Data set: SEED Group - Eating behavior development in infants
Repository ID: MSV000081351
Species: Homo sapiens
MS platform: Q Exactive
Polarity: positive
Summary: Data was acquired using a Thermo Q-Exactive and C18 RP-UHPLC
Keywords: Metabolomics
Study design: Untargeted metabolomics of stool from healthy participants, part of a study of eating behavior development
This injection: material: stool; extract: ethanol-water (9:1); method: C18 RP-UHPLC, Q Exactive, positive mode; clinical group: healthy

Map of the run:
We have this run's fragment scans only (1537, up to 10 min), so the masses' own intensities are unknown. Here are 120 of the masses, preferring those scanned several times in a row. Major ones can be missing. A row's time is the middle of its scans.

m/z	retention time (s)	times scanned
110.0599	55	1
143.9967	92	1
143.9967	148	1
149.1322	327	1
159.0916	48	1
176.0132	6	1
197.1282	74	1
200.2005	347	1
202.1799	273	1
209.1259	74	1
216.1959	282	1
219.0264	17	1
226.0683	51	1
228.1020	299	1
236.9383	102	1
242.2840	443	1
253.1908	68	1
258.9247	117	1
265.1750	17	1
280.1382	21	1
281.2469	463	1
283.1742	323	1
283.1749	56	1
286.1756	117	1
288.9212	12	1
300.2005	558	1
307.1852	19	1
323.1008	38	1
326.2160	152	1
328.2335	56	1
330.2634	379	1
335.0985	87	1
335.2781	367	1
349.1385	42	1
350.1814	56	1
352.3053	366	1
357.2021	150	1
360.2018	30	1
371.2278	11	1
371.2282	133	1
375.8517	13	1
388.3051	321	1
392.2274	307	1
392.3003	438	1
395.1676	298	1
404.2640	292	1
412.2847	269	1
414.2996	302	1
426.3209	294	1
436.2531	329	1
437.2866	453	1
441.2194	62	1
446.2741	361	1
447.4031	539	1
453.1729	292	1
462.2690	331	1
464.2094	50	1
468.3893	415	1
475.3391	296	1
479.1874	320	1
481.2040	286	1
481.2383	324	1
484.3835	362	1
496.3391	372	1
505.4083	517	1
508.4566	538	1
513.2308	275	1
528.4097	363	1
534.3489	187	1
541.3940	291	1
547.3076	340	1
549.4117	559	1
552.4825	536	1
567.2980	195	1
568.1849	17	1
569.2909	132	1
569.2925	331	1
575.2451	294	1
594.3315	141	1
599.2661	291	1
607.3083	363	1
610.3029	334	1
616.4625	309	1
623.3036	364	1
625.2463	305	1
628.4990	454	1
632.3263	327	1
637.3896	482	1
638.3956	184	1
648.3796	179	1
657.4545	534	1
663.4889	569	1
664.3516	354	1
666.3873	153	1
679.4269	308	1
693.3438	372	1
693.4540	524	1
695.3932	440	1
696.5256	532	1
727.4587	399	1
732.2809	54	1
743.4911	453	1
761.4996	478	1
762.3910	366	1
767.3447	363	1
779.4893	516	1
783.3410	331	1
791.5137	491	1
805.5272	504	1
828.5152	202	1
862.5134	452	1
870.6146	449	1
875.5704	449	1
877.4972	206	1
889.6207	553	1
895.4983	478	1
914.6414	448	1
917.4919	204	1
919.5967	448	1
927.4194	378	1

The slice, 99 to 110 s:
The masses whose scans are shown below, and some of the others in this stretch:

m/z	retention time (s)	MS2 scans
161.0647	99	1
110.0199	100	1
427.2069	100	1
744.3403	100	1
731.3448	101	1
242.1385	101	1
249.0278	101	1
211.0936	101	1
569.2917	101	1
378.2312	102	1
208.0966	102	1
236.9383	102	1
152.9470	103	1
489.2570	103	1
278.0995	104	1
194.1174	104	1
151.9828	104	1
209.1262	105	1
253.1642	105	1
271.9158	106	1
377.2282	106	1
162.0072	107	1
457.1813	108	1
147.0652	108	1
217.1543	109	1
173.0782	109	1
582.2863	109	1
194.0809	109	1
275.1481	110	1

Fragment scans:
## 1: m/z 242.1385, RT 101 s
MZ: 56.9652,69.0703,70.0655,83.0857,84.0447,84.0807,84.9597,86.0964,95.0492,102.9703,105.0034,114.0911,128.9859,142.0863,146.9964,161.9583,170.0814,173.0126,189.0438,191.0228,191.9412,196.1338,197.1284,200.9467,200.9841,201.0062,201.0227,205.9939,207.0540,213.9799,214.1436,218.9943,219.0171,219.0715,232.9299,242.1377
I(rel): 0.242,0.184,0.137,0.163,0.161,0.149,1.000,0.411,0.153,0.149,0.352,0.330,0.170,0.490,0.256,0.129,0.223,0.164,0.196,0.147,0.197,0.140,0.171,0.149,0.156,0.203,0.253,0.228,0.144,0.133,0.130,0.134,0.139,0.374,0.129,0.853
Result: Ion formula C12H20NO4+; adduct and structure open. This scan alone may not settle the call. Much of the strong signal is not assigned to this ion.

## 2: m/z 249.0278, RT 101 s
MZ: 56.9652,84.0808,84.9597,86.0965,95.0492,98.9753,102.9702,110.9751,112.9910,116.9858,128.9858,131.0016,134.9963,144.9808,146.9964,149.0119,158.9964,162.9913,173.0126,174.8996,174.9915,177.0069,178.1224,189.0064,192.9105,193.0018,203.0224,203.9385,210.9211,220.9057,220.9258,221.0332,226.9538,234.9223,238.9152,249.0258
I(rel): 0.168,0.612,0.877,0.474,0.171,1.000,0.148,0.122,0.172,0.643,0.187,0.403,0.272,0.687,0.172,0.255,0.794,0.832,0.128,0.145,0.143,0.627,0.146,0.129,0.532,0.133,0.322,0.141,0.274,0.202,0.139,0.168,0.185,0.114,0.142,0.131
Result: Likely calcium adduct ion: CaC7H13O7+.

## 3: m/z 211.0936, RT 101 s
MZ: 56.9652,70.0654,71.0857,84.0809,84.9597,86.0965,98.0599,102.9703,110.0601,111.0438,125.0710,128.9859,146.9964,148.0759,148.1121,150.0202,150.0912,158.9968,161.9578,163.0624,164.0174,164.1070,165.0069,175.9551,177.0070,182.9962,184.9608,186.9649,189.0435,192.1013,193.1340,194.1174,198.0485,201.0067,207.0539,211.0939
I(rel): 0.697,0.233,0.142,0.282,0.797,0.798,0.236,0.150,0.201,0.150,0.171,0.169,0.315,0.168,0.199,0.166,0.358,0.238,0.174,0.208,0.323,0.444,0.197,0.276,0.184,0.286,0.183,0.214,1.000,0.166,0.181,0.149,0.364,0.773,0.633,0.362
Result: Low-mass fragments fit 71.0857 C5H11+. No formula scored well. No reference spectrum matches.

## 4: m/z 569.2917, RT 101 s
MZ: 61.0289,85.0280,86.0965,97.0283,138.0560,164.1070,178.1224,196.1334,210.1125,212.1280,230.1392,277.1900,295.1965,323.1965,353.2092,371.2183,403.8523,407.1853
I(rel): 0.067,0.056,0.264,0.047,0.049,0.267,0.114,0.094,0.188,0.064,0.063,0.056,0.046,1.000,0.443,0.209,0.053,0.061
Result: Low-mass fragments fit 164.1070 C10H14NO+, 86.0965 C5H12N+, 85.0280 C4H5O2+, 61.0289 C2H5O2+. Commonly read as 86.0965 (leucine or isoleucine immonium), though other structures fit. No formula scored well. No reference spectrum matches.

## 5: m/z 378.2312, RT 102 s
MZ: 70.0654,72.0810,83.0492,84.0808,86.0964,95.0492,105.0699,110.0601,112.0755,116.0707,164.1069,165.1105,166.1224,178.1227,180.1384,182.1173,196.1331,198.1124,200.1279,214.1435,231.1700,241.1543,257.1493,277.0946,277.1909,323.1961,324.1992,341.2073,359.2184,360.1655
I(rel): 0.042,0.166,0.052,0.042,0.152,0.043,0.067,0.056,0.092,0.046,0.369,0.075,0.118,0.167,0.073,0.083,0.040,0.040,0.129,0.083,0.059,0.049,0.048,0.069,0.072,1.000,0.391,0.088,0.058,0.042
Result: Likely formula C17H32N2O7 ([M+H]+, ion C17H33N2O7+). The selected precursor is its M+1 isotope peak.

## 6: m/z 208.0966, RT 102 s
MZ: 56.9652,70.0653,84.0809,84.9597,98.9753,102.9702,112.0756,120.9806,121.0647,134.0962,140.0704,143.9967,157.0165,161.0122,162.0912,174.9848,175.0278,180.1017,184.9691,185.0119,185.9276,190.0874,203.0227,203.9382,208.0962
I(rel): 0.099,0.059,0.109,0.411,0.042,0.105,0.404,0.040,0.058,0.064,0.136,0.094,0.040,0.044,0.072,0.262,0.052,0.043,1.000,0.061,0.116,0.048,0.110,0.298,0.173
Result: Best ion formula, uncertain: C11H14NO3+. Much of the strong signal is not assigned to this ion.

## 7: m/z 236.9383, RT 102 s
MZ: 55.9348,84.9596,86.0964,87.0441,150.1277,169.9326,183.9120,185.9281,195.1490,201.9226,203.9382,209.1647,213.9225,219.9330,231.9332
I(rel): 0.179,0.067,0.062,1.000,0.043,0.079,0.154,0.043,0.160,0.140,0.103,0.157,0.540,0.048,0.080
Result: Likely inorganic or metal-containing ion.

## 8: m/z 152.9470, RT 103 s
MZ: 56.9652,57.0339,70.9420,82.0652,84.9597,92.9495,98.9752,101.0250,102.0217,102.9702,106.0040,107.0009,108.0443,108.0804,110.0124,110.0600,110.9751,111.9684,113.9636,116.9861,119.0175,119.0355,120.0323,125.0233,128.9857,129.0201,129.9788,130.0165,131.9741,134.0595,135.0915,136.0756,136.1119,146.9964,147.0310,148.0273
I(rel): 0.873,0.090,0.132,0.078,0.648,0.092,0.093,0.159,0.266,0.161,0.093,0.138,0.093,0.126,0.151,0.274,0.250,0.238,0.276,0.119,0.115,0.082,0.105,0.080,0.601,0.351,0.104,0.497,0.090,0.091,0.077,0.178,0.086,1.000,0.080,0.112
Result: No formula scored well. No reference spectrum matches.

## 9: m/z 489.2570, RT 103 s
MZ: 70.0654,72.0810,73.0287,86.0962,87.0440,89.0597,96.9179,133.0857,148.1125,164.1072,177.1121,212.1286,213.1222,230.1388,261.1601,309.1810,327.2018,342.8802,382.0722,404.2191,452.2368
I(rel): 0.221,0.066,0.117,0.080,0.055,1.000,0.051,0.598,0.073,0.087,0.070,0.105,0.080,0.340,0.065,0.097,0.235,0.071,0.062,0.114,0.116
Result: Low-mass fragments fit 164.1072 C10H14NO+, 148.1125 C10H14N+, 89.0597 C4H9O2+, 87.0440 C4H7O2+, 86.0962 C5H12N+, 73.0287 C3H5O2+, 72.0810 C4H10N+, 70.0654 C4H8N+. Commonly read as 89.0597 (polyethylene glycol unit), 70.0654 (proline immonium), though other structures fit. Tentative formulas, best first: C24H38N2NaO7+ 0.11. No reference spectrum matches.

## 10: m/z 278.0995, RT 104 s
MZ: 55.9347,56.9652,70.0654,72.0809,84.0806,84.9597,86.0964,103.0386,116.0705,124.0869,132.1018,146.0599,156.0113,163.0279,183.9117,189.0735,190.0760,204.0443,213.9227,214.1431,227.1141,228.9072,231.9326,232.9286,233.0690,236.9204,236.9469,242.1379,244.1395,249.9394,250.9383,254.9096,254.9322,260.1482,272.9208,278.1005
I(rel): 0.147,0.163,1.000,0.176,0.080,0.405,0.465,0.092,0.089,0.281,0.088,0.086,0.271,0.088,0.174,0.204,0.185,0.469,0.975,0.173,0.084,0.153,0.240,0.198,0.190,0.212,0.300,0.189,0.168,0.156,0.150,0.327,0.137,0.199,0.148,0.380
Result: Best ion formula, uncertain: C12H17NNaO5+. Another ion of the same compound would help confirm this. Much of the strong signal is not assigned to this ion.

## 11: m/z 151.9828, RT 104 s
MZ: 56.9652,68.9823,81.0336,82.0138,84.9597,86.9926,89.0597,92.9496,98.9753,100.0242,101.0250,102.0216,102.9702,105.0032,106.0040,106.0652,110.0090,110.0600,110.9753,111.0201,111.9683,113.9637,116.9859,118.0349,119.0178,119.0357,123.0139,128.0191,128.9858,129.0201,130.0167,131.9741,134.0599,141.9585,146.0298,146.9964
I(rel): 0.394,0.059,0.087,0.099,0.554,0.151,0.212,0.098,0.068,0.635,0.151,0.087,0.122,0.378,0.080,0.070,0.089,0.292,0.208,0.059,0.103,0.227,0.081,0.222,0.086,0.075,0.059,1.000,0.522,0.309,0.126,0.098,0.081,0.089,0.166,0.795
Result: No formula scored well. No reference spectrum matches.

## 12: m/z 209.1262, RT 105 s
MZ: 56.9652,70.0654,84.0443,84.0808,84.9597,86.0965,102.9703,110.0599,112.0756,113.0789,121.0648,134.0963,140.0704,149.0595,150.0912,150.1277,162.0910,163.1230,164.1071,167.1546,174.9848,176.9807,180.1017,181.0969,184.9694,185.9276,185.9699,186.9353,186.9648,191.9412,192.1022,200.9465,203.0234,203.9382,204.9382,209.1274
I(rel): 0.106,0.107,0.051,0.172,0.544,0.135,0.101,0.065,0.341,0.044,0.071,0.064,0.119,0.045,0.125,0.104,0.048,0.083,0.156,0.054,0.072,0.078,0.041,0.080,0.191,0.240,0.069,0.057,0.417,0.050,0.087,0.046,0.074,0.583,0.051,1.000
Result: Ion formula C9H18N2NaO2+; adduct and structure open. Another ion of the same compound would help confirm this.

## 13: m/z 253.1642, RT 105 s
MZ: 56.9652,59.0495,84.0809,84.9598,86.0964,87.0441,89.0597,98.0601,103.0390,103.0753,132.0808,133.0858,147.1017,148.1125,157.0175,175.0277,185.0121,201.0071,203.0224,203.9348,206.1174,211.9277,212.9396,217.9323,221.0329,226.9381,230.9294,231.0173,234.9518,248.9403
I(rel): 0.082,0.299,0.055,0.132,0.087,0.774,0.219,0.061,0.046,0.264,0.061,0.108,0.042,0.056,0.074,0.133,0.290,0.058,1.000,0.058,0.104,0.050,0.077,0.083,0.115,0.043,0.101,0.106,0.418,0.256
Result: Ion formula C11H25O6+; adduct and structure open. Much of the strong signal is not assigned to this ion.

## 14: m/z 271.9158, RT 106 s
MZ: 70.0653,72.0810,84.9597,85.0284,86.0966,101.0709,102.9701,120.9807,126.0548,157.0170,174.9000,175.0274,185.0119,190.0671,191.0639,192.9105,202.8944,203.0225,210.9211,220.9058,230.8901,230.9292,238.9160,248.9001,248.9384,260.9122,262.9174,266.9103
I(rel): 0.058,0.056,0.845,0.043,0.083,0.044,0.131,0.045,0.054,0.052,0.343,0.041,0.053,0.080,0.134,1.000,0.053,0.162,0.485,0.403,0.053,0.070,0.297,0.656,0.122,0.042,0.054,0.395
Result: Likely inorganic or metal-containing ion.

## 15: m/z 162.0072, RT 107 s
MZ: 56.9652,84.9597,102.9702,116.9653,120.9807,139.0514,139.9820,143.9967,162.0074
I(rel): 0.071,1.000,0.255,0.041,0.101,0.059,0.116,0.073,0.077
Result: Likely metal adduct ion.

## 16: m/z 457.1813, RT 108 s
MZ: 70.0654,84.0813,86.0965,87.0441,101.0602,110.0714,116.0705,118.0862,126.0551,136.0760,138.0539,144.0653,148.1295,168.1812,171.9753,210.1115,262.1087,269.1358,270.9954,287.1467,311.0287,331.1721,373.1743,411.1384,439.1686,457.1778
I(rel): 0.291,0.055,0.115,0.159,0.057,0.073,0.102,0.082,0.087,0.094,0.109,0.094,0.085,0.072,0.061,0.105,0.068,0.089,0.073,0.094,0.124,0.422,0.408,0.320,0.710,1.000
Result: Neutral losses: C2H6O to 411.1384. Low-mass fragments fit 144.0653 C6H10NO3+, 136.0760 C8H10NO+, 126.0551 C6H8NO2+, 118.0862 C5H12NO2+, 116.0705 C5H10NO2+, 101.0602 C5H9O2+, 87.0441 C4H7O2+, 86.0965 C5H12N+, 84.0813 C5H10N+, 70.0654 C4H8N+. Commonly read as 86.0965 (leucine or isoleucine immonium), 70.0654 (proline immonium), though other structures fit. No formula scored well. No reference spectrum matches.

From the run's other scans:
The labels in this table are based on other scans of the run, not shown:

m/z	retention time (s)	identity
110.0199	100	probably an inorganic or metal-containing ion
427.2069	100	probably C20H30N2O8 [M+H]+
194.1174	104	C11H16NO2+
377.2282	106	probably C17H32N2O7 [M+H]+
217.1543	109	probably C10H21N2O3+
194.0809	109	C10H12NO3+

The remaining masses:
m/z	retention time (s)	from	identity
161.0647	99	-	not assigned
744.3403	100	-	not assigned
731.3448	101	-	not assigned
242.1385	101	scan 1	probably C12H20NO4+ (the spectrum may be mixed)
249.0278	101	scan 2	probably a calcium adduct ion
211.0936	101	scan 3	not assigned
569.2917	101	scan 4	not assigned
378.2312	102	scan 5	perhaps an isotope peak of C17H33N2O7+
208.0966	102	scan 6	tentatively C11H14NO3+ (the spectrum may be mixed)
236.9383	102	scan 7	probably an inorganic or metal-containing ion
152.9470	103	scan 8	not assigned
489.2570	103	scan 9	not assigned
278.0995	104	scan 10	tentatively C12H17NNaO5+ (the spectrum may be mixed)
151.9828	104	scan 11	not assigned
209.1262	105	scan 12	probably C9H18N2NaO2+
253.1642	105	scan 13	probably C11H25O6+ (the spectrum may be mixed)
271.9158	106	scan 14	probably an inorganic or metal-containing ion
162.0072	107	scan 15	probably a metal adduct ion
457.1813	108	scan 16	not assigned
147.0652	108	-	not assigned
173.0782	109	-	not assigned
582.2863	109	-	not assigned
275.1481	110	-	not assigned